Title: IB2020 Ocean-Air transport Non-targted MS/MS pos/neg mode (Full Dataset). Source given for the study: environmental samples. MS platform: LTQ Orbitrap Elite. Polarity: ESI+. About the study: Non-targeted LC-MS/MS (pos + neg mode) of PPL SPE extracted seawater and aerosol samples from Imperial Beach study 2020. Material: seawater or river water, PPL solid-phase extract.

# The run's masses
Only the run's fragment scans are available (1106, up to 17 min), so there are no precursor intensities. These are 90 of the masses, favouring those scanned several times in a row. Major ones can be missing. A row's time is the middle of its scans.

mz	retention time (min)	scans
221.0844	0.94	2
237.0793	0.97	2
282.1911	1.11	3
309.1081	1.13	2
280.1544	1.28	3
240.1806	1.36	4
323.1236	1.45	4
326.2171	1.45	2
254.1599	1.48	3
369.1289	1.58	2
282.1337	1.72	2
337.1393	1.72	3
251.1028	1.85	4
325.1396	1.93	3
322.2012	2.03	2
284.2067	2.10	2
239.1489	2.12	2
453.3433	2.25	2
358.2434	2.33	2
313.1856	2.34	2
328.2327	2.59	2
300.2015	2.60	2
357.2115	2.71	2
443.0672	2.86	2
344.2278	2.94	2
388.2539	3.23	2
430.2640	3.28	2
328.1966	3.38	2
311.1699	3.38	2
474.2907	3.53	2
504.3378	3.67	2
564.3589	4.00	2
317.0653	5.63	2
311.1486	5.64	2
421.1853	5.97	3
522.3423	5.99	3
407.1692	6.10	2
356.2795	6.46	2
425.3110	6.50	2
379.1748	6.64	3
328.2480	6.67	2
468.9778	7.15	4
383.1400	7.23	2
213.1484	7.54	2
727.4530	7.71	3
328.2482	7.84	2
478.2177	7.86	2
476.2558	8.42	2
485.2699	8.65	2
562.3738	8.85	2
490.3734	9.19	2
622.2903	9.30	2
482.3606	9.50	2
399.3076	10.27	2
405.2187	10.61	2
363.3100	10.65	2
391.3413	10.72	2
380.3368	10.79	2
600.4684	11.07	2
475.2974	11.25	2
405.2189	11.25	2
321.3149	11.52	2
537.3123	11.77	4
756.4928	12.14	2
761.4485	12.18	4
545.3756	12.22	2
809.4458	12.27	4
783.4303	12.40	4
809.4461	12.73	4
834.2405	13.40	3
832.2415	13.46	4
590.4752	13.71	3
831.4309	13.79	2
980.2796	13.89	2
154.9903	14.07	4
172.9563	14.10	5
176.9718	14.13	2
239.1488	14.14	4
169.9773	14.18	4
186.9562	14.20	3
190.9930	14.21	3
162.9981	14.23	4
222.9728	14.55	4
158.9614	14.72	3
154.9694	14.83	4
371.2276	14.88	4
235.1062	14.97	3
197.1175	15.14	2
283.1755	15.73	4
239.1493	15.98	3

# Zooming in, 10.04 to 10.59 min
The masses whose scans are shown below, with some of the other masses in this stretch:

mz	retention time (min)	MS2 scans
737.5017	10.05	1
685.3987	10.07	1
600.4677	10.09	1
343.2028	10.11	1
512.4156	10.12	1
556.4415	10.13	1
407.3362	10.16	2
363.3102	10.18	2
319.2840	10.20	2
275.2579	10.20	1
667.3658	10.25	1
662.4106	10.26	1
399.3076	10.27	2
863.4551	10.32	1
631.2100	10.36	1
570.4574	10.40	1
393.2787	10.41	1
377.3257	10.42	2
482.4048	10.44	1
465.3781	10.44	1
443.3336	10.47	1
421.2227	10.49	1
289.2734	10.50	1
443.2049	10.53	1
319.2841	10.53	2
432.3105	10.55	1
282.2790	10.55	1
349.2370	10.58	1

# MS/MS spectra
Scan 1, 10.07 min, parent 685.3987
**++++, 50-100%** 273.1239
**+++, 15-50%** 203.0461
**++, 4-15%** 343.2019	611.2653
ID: Ion C36H63O8P2+, likely [2M+H]+ of C18H31O4P; structure open. Class: Organic phosphoric acids and derivatives. Another ion of the same compound would help confirm this.
Peaks:
- 343.2019 C18H32O4P+
- 273.1239 C13H22O4P+
- 203.0461 C8H12O4P+

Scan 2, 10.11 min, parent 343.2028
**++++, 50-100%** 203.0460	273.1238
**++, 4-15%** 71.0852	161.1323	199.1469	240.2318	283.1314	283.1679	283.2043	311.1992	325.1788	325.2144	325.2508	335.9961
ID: Appears at about the same time as scan 1, and the two masses fit one molecule, C18H31O4P, as [2M+H]+ there and [M+H]+ here. The ion is then C18H32O4P+.
Possible structures for C18H31O4P [M+H]+ (probability):
- 0.20 CCC(C)(C)c1ccc(OP(=O)(OC)OC)c(C(C)(C)CC)c1 (in silico)
- 0.80 not listed
Peaks:
- 273.1238 C13H22O4P+ loss of C5H10
- 203.0460 C8H12O4P+
- 199.1469 C15H19+
- 161.1323 C12H17+
- 71.0852 C5H11+

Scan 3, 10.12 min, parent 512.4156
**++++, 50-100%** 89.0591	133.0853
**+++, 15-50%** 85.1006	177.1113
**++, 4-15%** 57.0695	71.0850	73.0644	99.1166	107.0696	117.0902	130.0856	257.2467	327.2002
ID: [M+NH4]+ of C26H54O8; a weak lead is Dodecylheptaglycol, CCCCCCCCCCCCOCCOCCOCCOCCOCCOCCOCCO or something close to it. Class: Organooxygen compounds.
Peaks:
- 327.2002 C14H31O8+
- 257.2467 C16H33O2+
- 177.1113 C8H17O4+
- 133.0853 C6H13O3+
- 117.0902 C6H13O2+
- 107.0696 C4H11O3+
- 99.1166 C7H15+
- 89.0591 C4H9O2+
- 85.1006 C6H13+
- 73.0644 C4H9O+
- 71.0850 C5H11+
- 57.0695 C4H9+

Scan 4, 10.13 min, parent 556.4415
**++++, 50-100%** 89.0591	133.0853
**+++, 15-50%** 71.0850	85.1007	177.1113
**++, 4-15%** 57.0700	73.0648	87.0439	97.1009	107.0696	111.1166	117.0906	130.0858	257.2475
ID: [M+NH4]+ of C28H58O9; a weak lead is Octaethylene glycol monododecyl ether, CCCCCCCCCCCCOCCOCCOCCOCCOCCOCCOCCOCCO or something close to it. Class: Organooxygen compounds.
Peaks:
- 177.1113 C8H17O4+
- 133.0853 C6H13O3+
- 117.0906 C6H13O2+
- 111.1166 C8H15+
- 107.0696 C4H11O3+
- 97.1009 C7H13+
- 89.0591 C4H9O2+
- 87.0439 C4H7O2+
- 85.1007 C6H13+
- 73.0648 C4H9O+
- 71.0850 C5H11+
- 57.0700 C4H9+

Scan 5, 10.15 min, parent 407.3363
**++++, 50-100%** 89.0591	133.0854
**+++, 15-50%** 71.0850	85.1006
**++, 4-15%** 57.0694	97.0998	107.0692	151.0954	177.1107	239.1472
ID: [M+H]+ of Laureth-5 (C22H46O6); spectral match. CCCCCCCCCCCCOCCOCCOCCOCCOCCO Chain isomers are possible.
Peaks:
- 239.1472 C10H23O6+
- 151.0954 C6H15O4+
- 97.0998 C7H13+
- 85.1006 C6H13+
- 71.0850 C5H11+
- 57.0694 C4H9+

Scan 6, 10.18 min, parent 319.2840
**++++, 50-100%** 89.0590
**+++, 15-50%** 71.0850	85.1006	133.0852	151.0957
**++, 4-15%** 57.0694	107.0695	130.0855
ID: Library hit: Triethylene Glycol Monododecyl Ether; C18H38O4; [M+H]+; CCCCCCCCCCCCOCCOCCOCCO. Chain, branch and double-bond positions are not determined.
Peaks:
- 151.0957 C6H15O4+
- 107.0695 C4H11O3+
- 85.1006 C6H13+
- 71.0850 C5H11+
- 57.0694 C4H9+

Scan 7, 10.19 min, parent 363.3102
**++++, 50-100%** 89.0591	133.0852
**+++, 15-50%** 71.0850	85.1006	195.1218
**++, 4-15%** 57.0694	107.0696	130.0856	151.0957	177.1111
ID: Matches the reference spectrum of 3,6,9,12-Tetraoxatetracosan-1-ol. Formula C20H42O5, ion [M+H]+, structure CCCCCCCCCCCCOCCOCCOCCOCCO. Chain isomers are possible.
Peaks:
- 195.1218 C8H19O5+
- 151.0957 C6H15O4+
- 107.0696 C4H11O3+
- 85.1006 C6H13+
- 71.0850 C5H11+
- 57.0694 C4H9+

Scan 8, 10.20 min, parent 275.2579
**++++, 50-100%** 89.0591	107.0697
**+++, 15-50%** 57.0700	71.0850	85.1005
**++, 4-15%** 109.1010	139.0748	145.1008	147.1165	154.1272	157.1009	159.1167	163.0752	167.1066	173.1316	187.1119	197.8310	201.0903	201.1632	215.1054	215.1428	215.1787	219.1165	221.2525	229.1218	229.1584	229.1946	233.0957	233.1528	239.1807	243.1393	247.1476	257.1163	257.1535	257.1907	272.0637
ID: Likely 2-(2-dodecoxyethoxy)ethanol, CCCCCCCCCCCCOCCOCCO or a close isomer (C16H34O3, [M+H]+). Class: Organooxygen compounds. A better scan would help confirm this.
Peaks:
- 109.1010 C8H13+
- 107.0697 C4H11O3+
- 85.1005 C6H13+
- 71.0850 C5H11+
- 57.0700 C4H9+

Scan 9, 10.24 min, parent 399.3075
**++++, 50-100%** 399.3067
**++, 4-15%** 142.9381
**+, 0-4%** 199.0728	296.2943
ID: The ion is C21H44NaO5+. Another ion of the same compound would help confirm this.

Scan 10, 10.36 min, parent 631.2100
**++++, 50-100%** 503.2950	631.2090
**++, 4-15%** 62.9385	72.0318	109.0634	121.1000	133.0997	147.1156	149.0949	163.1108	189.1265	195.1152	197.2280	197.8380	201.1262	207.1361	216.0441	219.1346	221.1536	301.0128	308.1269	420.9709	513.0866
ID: By mass alone: 163.1108 C11H15O+, 149.0949 C10H13O+. No formula scored well. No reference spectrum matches.

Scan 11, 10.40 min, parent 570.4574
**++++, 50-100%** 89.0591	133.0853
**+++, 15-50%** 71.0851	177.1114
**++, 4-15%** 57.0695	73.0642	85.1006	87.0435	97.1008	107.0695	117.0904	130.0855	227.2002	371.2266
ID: [M+NH4]+ of C29H60O9; a weak lead is CCCCCCCCCCCCCOCCOCCOCCOCCOCCOCCOCCOCCO or something close to it. Class: Organooxygen compounds.
Possible structures for C29H60O9 [M+NH4]+ (probability):
- 0.24 CCCCCCCCCCCCCOCCOCCOCCOCCOCCOCCOCCOCCO
- 0.10 CC(C)CCCCCCCCCCOCCOCCOCCOCCOCCOCCOCCOCCO
- 0.66 not listed
Peaks:
- 371.2266 C16H35O9+
- 227.2002 C14H27O2+
- 177.1114 C8H17O4+
- 133.0853 C6H13O3+
- 117.0904 C6H13O2+
- 107.0695 C4H11O3+
- 97.1008 C7H13+
- 89.0591 C4H9O2+
- 87.0435 C4H7O2+
- 85.1006 C6H13+
- 73.0642 C4H9O+
- 71.0851 C5H11+
- 57.0695 C4H9+

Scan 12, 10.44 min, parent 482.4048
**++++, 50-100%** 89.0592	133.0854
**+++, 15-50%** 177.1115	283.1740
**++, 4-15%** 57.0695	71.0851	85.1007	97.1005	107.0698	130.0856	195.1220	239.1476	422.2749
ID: Ion C25H56NO7+, likely [M+NH4]+ of C25H52O7; structure open.
Possible structures for C25H52O7 [M+NH4]+ (probability):
- 0.27 CCCCCCCCCCCCCOCCOCCOCCOCCOCCOCCO
- 0.08 CCCCCCCCCCCC(C)OCCOCCOCCOCCOCCOCCO (in silico)
- 0.65 not listed
Peaks:
- 283.1740 C12H27O7+
- 239.1476 C10H23O6+
- 195.1220 C8H19O5+
- 107.0698 C4H11O3+
- 97.1005 C7H13+
- 85.1007 C6H13+
- 71.0851 C5H11+
- 57.0695 C4H9+

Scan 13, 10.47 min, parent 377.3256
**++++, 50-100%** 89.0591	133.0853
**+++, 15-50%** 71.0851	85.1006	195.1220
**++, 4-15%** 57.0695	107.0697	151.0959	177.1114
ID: [M+H]+ of C21H44O5; a weak lead is 2-[2-[2-(2-tridecoxyethoxy)ethoxy]ethoxy]ethanol, CCCCCCCCCCCCCOCCOCCOCCOCCO or something close to it. Class: Organooxygen compounds.
Peaks:
- 195.1220 C8H19O5+
- 151.0959 C6H15O4+
- 107.0697 C4H11O3+
- 85.1006 C6H13+
- 71.0851 C5H11+
- 57.0695 C4H9+

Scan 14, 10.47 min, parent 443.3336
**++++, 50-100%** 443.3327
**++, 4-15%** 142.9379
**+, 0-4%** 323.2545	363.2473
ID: The ion is C23H48NaO6+. Another ion of the same compound would help confirm this.

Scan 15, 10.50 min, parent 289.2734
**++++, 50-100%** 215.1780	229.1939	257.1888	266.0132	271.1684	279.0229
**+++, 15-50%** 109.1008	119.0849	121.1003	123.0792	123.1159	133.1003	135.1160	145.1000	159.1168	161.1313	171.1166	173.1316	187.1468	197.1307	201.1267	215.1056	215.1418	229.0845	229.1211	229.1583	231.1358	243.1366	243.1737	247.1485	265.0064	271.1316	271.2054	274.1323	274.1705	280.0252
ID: Best ion formula, uncertain: C17H37O3+. This spectrum alone may not be enough to confirm it.

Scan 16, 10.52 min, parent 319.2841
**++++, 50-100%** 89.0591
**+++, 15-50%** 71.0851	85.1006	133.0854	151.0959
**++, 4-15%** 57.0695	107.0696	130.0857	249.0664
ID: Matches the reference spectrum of Triethylene Glycol Monododecyl Ether. Formula C18H38O4, ion [M+H]+, structure CCCCCCCCCCCCOCCOCCOCCO. Branching and double-bond position are not determined by this spectrum.
Peaks:
- 151.0959 C6H15O4+
- 107.0696 C4H11O3+
- 85.1006 C6H13+
- 71.0851 C5H11+
- 57.0695 C4H9+

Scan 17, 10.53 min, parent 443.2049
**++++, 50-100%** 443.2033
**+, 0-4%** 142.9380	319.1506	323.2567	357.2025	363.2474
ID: Losses from the precursor: SO3 to 363.2474, C3H2O3 to 357.2025. No formula scored well. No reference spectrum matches.

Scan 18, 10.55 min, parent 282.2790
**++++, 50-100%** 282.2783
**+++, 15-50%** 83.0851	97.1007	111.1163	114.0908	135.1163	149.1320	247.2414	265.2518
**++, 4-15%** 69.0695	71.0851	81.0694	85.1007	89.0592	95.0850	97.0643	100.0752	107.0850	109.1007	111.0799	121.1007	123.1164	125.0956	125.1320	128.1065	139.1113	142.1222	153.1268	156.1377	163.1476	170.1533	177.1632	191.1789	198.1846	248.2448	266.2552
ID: A weak lead: FA 18:1 amide, C18H35NO, [M+H]+.
Peaks:
- 282.2783 C18H36NO+ (precursor)
- 265.2518 C18H33O+ loss of NH3
- 247.2414 C18H31+ loss of H2O + NH3
- 198.1846 C12H24NO+ loss of C6H12
- 170.1533 C10H20NO+
- 156.1377 C9H18NO+
- 153.1268 C10H17O+
- 149.1320 C11H17+
- 142.1222 C8H16NO+
- 139.1113 C9H15O+
- 135.1163 C10H15+
- 128.1065 C7H14NO+
- 125.1320 C9H17+
- 125.0956 C8H13O+
- 123.1164 C9H15+
- 121.1007 C9H13+
- 114.0908 C6H12NO+
- 111.1163 C8H15+
- 111.0799 C7H11O+
- 109.1007 C8H13+
- 107.0850 C8H11+
- 100.0752 C5H10NO+
- 97.1007 C7H13+
- 97.0643 C6H9O+
- 95.0850 C7H11+
- 85.1007 C6H13+
- 83.0851 C6H11+
- 81.0694 C6H9+
- 71.0851 C5H11+
- 69.0695 C5H9+

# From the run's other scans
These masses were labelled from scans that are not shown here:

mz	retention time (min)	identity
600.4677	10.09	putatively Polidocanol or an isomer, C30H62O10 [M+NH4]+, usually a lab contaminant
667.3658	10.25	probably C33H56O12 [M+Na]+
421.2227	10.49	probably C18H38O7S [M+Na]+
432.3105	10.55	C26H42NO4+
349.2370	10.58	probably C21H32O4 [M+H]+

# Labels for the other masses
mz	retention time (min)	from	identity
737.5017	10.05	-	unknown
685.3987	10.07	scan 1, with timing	probably [2M+H]+ of the molecule that gives 343.2028 (C18H31O4P)
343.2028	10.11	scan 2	probably C18H31O4P [M+H]+
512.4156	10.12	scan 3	tentatively Dodecylheptaglycol or an isomer, C26H54O8 [M+NH4]+, usually a lab contaminant
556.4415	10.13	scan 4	tentatively Octaethylene glycol monododecyl ether or an isomer, C28H58O9 [M+NH4]+, usually a lab contaminant
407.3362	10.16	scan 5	putatively Laureth-5 or an isomer, C22H46O6 [M+H]+, usually a lab contaminant
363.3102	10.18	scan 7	putatively 3,6,9,12-Tetraoxatetracosan-1-ol or an isomer, C20H42O5 [M+H]+, usually a lab contaminant
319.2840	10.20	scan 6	putatively Triethylene Glycol Monododecyl Ether or an isomer, C18H38O4 [M+H]+, usually a lab contaminant
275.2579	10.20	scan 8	likely 2-(2-dodecoxyethoxy)ethanol or an isomer, C16H34O3 [M+H]+, usually a lab contaminant
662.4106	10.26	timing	probably [M+NH4]+ of the molecule that gives 667.3658 (C33H56O12)
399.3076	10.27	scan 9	probably C21H44NaO5+
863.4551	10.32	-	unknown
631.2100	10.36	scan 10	unknown
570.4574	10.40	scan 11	tentatively CCCCCCCCCCCCCOCCOCCOCCOCCOCCOCCOCCOCCO or an isomer, C29H60O9 [M+NH4]+, usually a lab contaminant
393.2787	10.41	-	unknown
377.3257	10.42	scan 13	tentatively 2-[2-[2-(2-tridecoxyethoxy)ethoxy]ethoxy]ethanol or an isomer, C21H44O5 [M+H]+, usually a lab contaminant
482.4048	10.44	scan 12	probably C25H52O7 [M+NH4]+
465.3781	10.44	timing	probably [M+H]+ of the molecule that gives 482.4048 (C25H52O7)
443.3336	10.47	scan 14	probably C23H48NaO6+
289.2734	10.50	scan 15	tentatively C17H37O3+
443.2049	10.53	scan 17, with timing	probably [M+2Na-H]+ of the molecule that gives 421.2227 (C18H38O7S)
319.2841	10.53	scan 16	putatively Triethylene Glycol Monododecyl Ether or an isomer, C18H38O4 [M+H]+, usually a lab contaminant
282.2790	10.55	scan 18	tentatively FA 18:1 amide, C18H35NO [M+H]+, usually a lab contaminant

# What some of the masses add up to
- At 10.11 min, 2 masses probably come from one molecule, C18H31O4P: 343.2028 [M+H]+ and 685.3987 [2M+H]+.
- At 10.25 min, 2 masses probably come from one molecule, C33H56O12: 667.3658 [M+Na]+ and 662.4106 [M+NH4]+.
- At 10.44 min, 2 masses probably come from one molecule, C25H52O7: 482.4048 [M+NH4]+ and 465.3781 [M+H]+.
- At 10.49 min, 2 masses probably come from one molecule, C18H38O7S: 421.2227 [M+Na]+ and 443.2049 [M+2Na-H]+.